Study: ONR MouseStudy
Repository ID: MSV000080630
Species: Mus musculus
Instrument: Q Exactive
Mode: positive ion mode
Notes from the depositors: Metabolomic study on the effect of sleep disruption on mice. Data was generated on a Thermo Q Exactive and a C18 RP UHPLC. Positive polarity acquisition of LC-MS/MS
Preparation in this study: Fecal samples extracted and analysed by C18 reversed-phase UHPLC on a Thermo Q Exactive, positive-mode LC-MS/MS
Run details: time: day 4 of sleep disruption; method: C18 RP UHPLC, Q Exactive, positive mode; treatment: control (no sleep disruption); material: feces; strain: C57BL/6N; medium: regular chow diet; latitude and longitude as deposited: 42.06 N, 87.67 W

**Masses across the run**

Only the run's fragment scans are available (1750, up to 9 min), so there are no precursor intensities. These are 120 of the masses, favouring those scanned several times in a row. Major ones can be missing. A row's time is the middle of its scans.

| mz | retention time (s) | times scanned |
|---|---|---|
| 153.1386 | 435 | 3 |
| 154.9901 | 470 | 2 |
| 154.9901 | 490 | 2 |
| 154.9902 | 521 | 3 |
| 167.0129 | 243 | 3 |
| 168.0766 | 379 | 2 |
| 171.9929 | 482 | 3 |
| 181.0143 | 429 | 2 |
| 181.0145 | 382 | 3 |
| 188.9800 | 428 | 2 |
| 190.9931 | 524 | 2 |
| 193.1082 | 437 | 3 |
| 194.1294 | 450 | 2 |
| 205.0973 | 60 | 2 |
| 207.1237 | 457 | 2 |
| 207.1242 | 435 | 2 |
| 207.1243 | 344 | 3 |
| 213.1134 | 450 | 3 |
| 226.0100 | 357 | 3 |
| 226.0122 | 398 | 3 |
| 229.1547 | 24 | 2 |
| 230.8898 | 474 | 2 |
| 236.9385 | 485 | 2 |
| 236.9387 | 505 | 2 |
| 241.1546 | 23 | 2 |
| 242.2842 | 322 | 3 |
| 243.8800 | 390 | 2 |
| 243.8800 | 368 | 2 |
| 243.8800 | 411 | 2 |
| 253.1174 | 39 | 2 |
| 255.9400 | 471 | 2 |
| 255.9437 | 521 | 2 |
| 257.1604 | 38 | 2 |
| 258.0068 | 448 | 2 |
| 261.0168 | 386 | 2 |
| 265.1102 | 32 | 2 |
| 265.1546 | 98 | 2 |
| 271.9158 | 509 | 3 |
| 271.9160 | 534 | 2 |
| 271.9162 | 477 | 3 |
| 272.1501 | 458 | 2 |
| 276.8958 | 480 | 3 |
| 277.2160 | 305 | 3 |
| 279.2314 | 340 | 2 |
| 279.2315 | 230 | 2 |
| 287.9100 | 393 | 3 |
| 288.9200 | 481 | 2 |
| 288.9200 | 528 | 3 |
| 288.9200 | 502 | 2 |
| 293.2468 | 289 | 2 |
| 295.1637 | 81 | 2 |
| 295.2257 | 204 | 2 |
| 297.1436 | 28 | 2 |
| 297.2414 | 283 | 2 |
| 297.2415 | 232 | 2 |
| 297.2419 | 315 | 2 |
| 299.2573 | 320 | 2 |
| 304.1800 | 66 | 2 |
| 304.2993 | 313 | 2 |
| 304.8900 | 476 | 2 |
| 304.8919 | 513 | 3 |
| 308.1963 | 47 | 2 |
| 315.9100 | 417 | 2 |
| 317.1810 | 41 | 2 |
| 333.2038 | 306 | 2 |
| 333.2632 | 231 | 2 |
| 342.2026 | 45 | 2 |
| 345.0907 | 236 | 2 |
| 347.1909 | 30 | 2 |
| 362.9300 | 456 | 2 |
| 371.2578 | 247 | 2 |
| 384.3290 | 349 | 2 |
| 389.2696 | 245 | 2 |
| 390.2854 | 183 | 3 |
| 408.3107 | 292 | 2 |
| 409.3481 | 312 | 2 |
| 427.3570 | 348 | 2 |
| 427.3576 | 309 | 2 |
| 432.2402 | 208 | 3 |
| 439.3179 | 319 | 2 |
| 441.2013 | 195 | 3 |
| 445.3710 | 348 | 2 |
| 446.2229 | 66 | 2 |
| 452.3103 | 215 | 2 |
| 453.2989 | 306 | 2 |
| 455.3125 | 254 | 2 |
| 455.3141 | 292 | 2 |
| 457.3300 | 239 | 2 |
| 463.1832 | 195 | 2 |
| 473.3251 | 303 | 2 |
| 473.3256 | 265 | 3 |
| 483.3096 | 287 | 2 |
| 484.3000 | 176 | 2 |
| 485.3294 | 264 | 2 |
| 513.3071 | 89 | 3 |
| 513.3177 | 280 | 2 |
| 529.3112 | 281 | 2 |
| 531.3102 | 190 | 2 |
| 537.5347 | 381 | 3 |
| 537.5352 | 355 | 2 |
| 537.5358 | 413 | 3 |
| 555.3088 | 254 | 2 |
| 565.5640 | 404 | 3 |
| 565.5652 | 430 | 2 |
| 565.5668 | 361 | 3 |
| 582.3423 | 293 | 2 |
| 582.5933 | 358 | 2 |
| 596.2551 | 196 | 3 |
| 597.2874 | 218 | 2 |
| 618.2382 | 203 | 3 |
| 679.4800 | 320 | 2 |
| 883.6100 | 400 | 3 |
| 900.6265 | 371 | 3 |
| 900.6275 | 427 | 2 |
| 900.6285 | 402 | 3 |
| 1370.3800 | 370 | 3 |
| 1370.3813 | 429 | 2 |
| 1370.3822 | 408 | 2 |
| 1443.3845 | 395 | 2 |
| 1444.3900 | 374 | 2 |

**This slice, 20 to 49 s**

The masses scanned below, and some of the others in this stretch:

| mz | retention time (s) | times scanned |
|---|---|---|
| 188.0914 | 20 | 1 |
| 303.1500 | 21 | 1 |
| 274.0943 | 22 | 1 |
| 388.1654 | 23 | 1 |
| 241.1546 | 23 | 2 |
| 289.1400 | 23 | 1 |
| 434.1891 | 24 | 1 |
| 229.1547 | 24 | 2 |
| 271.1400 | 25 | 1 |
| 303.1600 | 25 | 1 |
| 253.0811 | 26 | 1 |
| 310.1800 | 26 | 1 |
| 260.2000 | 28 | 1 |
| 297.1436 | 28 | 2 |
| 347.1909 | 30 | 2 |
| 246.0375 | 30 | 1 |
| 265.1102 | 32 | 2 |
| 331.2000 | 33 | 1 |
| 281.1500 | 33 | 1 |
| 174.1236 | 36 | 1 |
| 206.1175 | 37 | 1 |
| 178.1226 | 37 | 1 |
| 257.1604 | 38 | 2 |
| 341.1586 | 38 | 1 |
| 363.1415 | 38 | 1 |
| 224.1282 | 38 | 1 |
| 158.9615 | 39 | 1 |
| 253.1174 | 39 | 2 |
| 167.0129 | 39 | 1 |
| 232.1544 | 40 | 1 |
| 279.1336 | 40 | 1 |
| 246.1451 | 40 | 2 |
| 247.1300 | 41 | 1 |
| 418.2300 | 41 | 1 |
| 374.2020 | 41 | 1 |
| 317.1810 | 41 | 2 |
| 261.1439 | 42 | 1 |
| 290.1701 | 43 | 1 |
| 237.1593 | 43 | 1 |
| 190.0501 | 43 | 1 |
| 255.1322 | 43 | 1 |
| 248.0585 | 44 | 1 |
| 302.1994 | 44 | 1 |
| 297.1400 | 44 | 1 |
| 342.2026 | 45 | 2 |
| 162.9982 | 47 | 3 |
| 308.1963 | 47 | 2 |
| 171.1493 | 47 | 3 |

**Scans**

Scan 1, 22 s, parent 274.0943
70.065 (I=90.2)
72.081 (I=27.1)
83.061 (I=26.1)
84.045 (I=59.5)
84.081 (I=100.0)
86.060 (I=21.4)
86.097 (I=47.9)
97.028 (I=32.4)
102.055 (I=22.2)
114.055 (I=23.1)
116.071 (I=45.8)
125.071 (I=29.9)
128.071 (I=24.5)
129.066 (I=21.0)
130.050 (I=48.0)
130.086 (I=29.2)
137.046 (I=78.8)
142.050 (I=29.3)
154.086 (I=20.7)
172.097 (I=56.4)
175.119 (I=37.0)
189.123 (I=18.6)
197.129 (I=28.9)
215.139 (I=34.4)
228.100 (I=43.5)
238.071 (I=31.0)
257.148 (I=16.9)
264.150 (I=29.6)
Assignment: Tentative formulas, best first: C12H12N5O3+ 0.09. Small ions: 142.050 C6H8NO3+, 130.050 C5H8NO3+, 129.066 C5H9N2O2+, 116.071 C5H10NO2+, 114.055 C5H8NO2+, 102.055 C4H8NO2+, 86.097 C5H12N+, 86.060 C4H8NO+, 84.081 C5H10N+, 84.045 C4H6NO+, 83.061 C4H7N2+, 72.081 C4H10N+, 70.065 C4H8N+. Often a marker: 86.097 (leucine or isoleucine immonium), 84.081 (lysine or pipecolate immonium), 84.045 (glutamate or glutamine fragment); isomers are possible.

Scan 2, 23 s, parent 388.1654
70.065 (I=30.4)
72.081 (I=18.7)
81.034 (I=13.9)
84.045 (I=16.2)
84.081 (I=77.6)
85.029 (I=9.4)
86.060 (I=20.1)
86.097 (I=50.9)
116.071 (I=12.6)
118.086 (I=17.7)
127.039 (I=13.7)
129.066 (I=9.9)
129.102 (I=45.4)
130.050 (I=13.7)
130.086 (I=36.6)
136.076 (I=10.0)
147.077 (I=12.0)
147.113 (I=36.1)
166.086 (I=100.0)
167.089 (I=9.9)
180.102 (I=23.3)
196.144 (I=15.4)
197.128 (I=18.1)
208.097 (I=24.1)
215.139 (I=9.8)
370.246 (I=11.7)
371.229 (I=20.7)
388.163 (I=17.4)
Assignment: Tentative formulas, best first: C23H22N3O3+ 0.33. Small ions: 147.113 C6H15N2O2+, 130.050 C5H8NO3+, 129.066 C5H9N2O2+, 118.086 C5H12NO2+, 116.071 C5H10NO2+, 86.097 C5H12N+, 86.060 C4H8NO+, 85.029 C4H5O2+, 84.081 C5H10N+, 84.045 C4H6NO+, 81.034 C5H5O+, 72.081 C4H10N+, 70.065 C4H8N+. Often a marker: 86.097 (leucine or isoleucine immonium), 84.081 (lysine or pipecolate immonium), 84.045 (glutamate or glutamine fragment); isomers are possible.

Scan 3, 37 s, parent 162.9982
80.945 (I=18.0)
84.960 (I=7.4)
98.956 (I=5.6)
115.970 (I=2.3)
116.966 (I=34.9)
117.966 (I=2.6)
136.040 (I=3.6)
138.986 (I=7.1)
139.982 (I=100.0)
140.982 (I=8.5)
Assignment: Reads as inorganic or metal-containing ion.

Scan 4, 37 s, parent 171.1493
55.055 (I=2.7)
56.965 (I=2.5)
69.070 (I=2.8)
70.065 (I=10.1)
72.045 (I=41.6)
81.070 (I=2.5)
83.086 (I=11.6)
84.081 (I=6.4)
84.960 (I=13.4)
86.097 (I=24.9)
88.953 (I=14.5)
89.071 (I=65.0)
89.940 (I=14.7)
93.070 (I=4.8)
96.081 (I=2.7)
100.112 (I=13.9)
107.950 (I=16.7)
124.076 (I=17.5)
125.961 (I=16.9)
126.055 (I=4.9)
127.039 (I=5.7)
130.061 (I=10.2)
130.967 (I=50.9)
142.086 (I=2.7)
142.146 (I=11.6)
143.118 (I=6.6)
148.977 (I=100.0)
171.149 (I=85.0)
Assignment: Ion formula probably C9H19N2O+.

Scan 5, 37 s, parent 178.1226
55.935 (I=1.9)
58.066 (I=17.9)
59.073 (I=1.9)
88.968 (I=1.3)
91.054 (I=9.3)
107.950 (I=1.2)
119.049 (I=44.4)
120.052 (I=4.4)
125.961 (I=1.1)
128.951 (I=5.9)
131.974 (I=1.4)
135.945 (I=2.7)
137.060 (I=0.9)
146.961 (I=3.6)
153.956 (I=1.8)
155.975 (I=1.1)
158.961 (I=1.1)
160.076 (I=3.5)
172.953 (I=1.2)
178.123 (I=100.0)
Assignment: [M]+ of C11H16NO; a weak lead is trimethyl(phenacyl)azanium, C[N+](C)(C)CC(=O)c1ccccc1 or something close to it.
Peak assignments: 58.066: C3H8N+; 91.054: C7H7+ (loss of C4H9NO); 119.049: C8H7O+ (loss of C3H9N); 178.123: precursor
Possible structures for C11H16NO [M]+ (probability): trimethyl(phenacyl)azanium, C[N+](C)(C)CC(=O)c1ccccc1 (0.44); something else (0.56)

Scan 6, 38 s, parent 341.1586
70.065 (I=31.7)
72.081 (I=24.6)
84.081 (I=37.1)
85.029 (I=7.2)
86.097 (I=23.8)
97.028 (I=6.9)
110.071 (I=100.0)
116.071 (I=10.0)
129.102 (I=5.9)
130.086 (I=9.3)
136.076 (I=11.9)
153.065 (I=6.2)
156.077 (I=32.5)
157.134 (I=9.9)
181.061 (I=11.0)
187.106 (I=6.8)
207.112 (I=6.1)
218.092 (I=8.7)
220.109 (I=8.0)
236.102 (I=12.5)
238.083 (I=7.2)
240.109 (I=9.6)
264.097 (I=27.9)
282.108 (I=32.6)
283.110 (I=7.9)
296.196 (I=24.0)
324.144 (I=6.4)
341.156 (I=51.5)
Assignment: Small ions: 116.071 C5H10NO2+, 86.097 C5H12N+, 85.029 C4H5O2+, 84.081 C5H10N+, 72.081 C4H10N+, 70.065 C4H8N+. Often a marker: 86.097 (leucine or isoleucine immonium), 84.081 (lysine or pipecolate immonium), 70.065 (proline immonium); isomers are possible.

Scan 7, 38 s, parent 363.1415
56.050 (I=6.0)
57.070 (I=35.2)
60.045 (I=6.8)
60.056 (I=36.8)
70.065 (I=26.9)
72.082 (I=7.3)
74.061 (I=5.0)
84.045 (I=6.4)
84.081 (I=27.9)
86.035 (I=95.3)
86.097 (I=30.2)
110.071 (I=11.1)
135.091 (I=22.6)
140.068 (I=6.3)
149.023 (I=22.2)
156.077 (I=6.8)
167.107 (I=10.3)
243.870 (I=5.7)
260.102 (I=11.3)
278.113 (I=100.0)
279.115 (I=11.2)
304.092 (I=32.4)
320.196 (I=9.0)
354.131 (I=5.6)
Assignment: Tentative formulas, best first: C15H19N6O5+ 0.08. Small ions: 135.091 C8H11N2+, 86.097 C5H12N+, 84.081 C5H10N+, 84.045 C4H6NO+, 74.061 C3H8NO+, 72.082 C4H10N+, 70.065 C4H8N+, 60.045 C2H6NO+, 57.070 C4H9+, 56.050 C3H6N+. Often a marker: 86.097 (leucine or isoleucine immonium), 84.081 (lysine or pipecolate immonium), 70.065 (proline immonium); isomers are possible.

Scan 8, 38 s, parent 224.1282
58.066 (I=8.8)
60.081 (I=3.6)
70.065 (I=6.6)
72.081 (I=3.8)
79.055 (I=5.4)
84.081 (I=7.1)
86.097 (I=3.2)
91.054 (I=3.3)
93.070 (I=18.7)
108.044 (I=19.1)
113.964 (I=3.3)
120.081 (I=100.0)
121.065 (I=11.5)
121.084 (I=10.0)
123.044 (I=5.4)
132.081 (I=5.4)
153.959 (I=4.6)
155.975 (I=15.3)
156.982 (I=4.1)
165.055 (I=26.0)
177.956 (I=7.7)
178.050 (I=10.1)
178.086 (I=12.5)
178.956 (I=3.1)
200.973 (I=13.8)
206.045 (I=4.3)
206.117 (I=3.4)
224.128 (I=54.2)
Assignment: Ion formula probably C12H18NO3+.
Peak assignments: 58.066: C3H8N+; 70.065: C4H8N+; 79.055: C6H7+; 84.081: C5H10N+; 93.070: C7H9+; 108.044: C6H6NO+; 120.081: C8H10N+; 121.065: C8H9O+; 123.044: C7H7O2+; 132.081: C9H10N+ (loss of C3H8O3); 165.055: C9H9O3+ (loss of C3H9N); 178.086: C10H12NO2+ (loss of C2H6O); 224.128: precursor

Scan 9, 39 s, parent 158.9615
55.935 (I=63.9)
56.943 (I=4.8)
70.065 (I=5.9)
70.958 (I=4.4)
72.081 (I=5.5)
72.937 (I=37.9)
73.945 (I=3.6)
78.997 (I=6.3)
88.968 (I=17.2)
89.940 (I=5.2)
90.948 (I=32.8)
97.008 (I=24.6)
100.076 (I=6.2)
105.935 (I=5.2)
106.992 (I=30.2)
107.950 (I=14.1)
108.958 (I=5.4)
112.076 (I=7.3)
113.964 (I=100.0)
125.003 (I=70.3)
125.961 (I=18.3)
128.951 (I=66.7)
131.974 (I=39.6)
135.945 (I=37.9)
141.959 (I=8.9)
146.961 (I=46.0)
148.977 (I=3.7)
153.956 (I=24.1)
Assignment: Reads as salt cluster ion.

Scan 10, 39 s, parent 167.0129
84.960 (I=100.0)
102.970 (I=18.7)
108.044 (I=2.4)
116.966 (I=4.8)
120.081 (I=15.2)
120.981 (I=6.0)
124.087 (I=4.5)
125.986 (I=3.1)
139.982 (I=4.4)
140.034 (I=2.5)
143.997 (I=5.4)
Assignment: Likely calcium adduct ion: CaC5H7N2O2+.

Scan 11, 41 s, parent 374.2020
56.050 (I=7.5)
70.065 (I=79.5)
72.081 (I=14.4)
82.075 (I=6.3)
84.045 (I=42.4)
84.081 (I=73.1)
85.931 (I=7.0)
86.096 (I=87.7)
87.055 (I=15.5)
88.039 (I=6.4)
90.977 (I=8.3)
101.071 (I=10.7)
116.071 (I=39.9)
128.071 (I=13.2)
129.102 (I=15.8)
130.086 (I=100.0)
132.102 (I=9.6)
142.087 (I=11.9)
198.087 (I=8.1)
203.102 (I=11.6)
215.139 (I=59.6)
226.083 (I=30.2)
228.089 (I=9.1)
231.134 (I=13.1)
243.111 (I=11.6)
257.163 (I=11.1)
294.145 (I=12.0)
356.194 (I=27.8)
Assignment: Ion C15H28N5O6+, likely [M+H]+ of C15H27N5O6; structure open. This scan alone may not settle the call.
Peak assignments: 56.050: C3H6N+; 70.065: C4H8N+; 72.081: C4H10N+; 84.045: C4H6NO+; 84.081: C5H10N+; 86.096: C5H12N+; 87.055: C3H7N2O+; 88.039: C3H6NO2+; 101.071: C4H9N2O+; 116.071: C5H10NO2+; 128.071: C6H10NO2+; 129.102: C6H13N2O+; 130.086: C6H12NO2+; 132.102: C6H14NO2+; 142.087: C7H12NO2+; 198.087: C8H12N3O3+; 203.102: C8H15N2O4+; 215.139: C10H19N2O3+; 226.083: C9H12N3O4+; 231.134: C10H19N2O4+; 294.145: C14H20N3O4+; 356.194: C15H26N5O5+ (loss of H2O)

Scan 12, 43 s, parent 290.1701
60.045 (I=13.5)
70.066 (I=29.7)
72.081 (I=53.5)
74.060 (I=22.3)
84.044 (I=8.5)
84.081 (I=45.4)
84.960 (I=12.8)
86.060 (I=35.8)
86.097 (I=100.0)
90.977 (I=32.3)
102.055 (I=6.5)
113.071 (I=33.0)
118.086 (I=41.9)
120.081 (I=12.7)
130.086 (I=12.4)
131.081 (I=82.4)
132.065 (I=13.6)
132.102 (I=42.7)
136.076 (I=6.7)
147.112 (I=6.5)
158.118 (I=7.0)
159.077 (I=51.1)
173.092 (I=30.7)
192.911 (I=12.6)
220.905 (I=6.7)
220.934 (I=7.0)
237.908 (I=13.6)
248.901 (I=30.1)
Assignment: Ion C12H24N3O5+, likely [M+H]+ of C12H23N3O5; structure open. This scan alone may not settle the call.
Peak assignments: 60.045: C2H6NO+; 70.066: C4H8N+; 72.081: C4H10N+; 74.060: C3H8NO+; 84.044: C4H6NO+; 84.081: C5H10N+; 86.060: C4H8NO+; 86.097: C5H12N+; 102.055: C4H8NO2+; 113.071: C5H9N2O+; 118.086: C5H12NO2+; 120.081: C8H10N+; 130.086: C6H12NO2+; 131.081: C5H11N2O2+; 132.065: C5H10NO3+; 132.102: C6H14NO2+; 136.076: C8H10NO+; 147.112: C6H15N2O2+; 158.118: C8H16NO2+; 159.077: C6H11N2O3+; 173.092: C7H13N2O3+
Possible structures for C12H23N3O5 [M+H]+ (probability): Gly-Thr-Ile, CCC(C)C(NC(=O)C(NC(=O)CN)C(C)O)C(=O)O (0.06); Ser-Ala-Ile, CCC(C)C(NC(=O)C(C)NC(=O)C(N)CO)C(=O)O (0.03); Gly-Ile-Thr, CCC(C)C(NC(=O)CN)C(=O)NC(C(=O)O)C(C)O (0.03); something else (0.88)

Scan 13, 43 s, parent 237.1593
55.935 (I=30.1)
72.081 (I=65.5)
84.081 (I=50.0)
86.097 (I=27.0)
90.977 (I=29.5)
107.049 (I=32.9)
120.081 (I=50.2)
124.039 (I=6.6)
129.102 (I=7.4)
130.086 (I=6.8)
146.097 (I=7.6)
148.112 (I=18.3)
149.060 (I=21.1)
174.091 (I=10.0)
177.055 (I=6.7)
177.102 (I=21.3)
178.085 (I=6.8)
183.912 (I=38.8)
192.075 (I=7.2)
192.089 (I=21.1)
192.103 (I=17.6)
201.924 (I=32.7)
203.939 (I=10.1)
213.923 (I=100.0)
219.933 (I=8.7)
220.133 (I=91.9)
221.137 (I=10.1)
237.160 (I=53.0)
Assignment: The ion is C13H21N2O2+.
Peak assignments: 72.081: C4H10N+; 84.081: C5H10N+; 86.097: C5H12N+; 107.049: C7H7O+; 120.081: C8H10N+; 124.039: C6H6NO2+; 129.102: C6H13N2O+; 130.086: C6H12NO2+; 146.097: C10H12N+ (loss of C3H9NO2); 148.112: C10H14N+ (loss of C3H7NO2); 149.060: C9H9O2+ (loss of C4H12N2); 174.091: C11H12NO+; 177.102: C10H13N2O+ (loss of C3H8O); 192.103: C11H14NO2+ (loss of C2H7N); 220.133: C13H18NO2+ (loss of NH3); 237.160: precursor

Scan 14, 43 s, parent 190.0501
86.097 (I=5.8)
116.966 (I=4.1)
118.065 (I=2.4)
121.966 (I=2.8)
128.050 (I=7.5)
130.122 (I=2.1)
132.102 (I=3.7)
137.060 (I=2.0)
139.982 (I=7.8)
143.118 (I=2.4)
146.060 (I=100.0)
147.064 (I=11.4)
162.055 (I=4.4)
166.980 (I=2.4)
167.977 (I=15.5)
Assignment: Ion C10H8NO3+, likely [M+H]+ of C10H7NO3; structure open.
Peak assignments: 128.050: C9H6N+ (loss of CH2O3); 146.060: C9H8NO+ (loss of CO2); 162.055: C9H8NO2+ (loss of CO)

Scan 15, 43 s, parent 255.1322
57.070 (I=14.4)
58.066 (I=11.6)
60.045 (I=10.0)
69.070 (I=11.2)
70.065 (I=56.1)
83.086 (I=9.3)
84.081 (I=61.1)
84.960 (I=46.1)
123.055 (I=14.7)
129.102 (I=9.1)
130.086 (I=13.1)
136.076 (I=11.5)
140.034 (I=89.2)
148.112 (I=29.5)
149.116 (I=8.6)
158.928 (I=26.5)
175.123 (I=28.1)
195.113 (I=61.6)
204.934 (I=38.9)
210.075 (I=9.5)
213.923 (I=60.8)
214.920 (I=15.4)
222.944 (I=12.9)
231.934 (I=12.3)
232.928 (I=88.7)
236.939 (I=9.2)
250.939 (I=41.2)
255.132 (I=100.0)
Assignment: Ion formula probably C10H20N2NaO4+. The call may need more than this one scan.

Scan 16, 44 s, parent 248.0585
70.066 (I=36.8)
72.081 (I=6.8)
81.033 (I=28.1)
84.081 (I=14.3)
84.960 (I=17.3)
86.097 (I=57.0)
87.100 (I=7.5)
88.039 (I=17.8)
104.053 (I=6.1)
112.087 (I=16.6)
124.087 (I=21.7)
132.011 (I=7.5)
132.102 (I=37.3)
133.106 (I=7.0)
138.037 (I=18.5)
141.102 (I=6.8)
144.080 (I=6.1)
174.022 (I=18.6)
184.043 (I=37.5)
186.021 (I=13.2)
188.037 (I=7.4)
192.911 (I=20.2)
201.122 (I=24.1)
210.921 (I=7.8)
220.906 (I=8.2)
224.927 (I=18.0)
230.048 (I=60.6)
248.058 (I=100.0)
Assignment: Ion C9H14NO5S+, likely [M+H]+ of C9H13NO5S; structure open. Likely class: Carboxylic acids and derivatives.
Peak assignments: 70.066: C4H8N+; 72.081: C4H10N+; 81.033: C5H5O+; 84.081: C5H10N+; 86.097: C5H12N+; 88.039: C3H6NO2+; 104.053: C4H10NS+; 132.011: C4H6NO2S+; 132.102: C6H14NO2+; 138.037: C7H8NS+; 174.022: C6H8NO3S+ (loss of C3H6O2); 184.043: C8H10NO2S+ (loss of CH2O2 + H2O); 186.021: C7H8NO3S+ (loss of C2H6O2); 188.037: C7H10NO3S+ (loss of C2H4O2); 230.048: C9H12NO4S+ (loss of H2O); 248.058: precursor

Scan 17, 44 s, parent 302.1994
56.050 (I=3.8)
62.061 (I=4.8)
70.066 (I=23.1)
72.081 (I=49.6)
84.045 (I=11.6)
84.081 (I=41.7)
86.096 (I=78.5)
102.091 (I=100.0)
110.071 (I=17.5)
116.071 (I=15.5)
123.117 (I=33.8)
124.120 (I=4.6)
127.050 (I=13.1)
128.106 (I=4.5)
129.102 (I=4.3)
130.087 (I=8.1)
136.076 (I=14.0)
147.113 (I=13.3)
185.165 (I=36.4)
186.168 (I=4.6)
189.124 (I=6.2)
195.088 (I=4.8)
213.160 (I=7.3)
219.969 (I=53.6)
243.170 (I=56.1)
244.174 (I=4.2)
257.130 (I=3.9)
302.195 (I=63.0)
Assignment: Small ions: 123.117 C9H15+, 86.096 C5H12N+, 84.081 C5H10N+, 84.045 C4H6NO+, 72.081 C4H10N+, 70.066 C4H8N+. Often a marker: 86.096 (leucine or isoleucine immonium), 84.081 (lysine or pipecolate immonium), 70.066 (proline immonium); isomers are possible.

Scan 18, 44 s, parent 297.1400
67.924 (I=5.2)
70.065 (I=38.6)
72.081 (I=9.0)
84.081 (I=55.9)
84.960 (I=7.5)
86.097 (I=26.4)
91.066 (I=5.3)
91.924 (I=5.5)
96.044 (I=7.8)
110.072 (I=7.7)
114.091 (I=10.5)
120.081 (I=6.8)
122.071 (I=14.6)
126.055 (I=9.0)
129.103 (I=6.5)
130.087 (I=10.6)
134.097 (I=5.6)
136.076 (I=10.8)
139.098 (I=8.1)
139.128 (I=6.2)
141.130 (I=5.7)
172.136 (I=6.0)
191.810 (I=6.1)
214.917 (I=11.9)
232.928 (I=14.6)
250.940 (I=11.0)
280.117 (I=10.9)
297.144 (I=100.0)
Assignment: Tentative formulas, best first: C12H22N2NaO5+ 0.11. Small ions: 134.097 C9H12N+, 129.103 C6H13N2O+, 120.081 C8H10N+, 86.097 C5H12N+, 84.081 C5H10N+, 72.081 C4H10N+, 70.065 C4H8N+. Often a marker: 86.097 (leucine or isoleucine immonium), 84.081 (lysine or pipecolate immonium), 70.065 (proline immonium); isomers are possible.

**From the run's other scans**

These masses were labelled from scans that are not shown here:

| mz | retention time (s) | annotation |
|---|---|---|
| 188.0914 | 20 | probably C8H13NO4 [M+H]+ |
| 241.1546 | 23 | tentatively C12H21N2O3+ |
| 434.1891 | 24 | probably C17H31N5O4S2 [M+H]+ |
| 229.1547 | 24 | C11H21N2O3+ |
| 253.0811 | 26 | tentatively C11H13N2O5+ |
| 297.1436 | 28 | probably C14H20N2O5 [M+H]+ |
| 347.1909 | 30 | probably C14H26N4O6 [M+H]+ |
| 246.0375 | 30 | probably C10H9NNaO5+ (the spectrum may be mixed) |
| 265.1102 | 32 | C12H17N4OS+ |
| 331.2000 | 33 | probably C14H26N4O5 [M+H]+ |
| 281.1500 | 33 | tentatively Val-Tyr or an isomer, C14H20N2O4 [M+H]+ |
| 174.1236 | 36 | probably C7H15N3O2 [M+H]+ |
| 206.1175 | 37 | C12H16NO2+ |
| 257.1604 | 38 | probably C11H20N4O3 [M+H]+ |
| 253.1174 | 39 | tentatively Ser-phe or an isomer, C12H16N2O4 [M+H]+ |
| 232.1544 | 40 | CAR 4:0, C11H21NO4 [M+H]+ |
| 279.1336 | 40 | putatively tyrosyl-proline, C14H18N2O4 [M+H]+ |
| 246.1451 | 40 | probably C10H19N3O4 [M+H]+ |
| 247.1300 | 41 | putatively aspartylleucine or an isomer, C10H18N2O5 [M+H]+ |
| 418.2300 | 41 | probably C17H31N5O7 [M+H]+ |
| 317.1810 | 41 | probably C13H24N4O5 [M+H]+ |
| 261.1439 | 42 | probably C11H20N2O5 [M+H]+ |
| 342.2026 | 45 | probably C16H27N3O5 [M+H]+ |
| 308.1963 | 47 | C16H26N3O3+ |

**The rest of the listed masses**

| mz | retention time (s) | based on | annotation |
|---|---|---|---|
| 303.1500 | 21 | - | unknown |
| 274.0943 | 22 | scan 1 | unknown |
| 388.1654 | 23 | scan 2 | unknown |
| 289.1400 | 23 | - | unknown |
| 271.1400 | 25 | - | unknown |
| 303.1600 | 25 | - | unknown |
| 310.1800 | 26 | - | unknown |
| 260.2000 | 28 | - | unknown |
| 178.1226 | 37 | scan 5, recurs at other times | tentatively trimethyl(phenacyl)azanium or an isomer, C11H16NO [M]+ (perhaps background, or a peak's tail) |
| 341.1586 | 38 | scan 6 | unknown |
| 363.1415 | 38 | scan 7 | unknown |
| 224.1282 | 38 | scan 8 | tentatively C12H18NO3+ |
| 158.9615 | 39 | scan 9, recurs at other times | probably a salt cluster ion (perhaps background, or a peak's tail) |
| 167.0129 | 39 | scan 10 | probably a calcium adduct ion |
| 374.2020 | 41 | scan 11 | probably C15H27N5O6 [M+H]+ |
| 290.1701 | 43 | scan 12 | probably C12H23N3O5 [M+H]+ |
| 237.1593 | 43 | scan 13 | C13H21N2O2+ |
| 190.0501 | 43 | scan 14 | probably C10H7NO3 [M+H]+ |
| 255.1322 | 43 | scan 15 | tentatively C10H20N2NaO4+ |
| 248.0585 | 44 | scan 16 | probably C9H13NO5S [M+H]+ |
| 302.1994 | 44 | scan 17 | unknown |
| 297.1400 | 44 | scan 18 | unknown |
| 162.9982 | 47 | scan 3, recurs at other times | probably an inorganic or metal-containing ion (perhaps background, or a peak's tail) |
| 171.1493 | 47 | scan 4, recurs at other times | tentatively C9H19N2O+ (perhaps background, or a peak's tail) |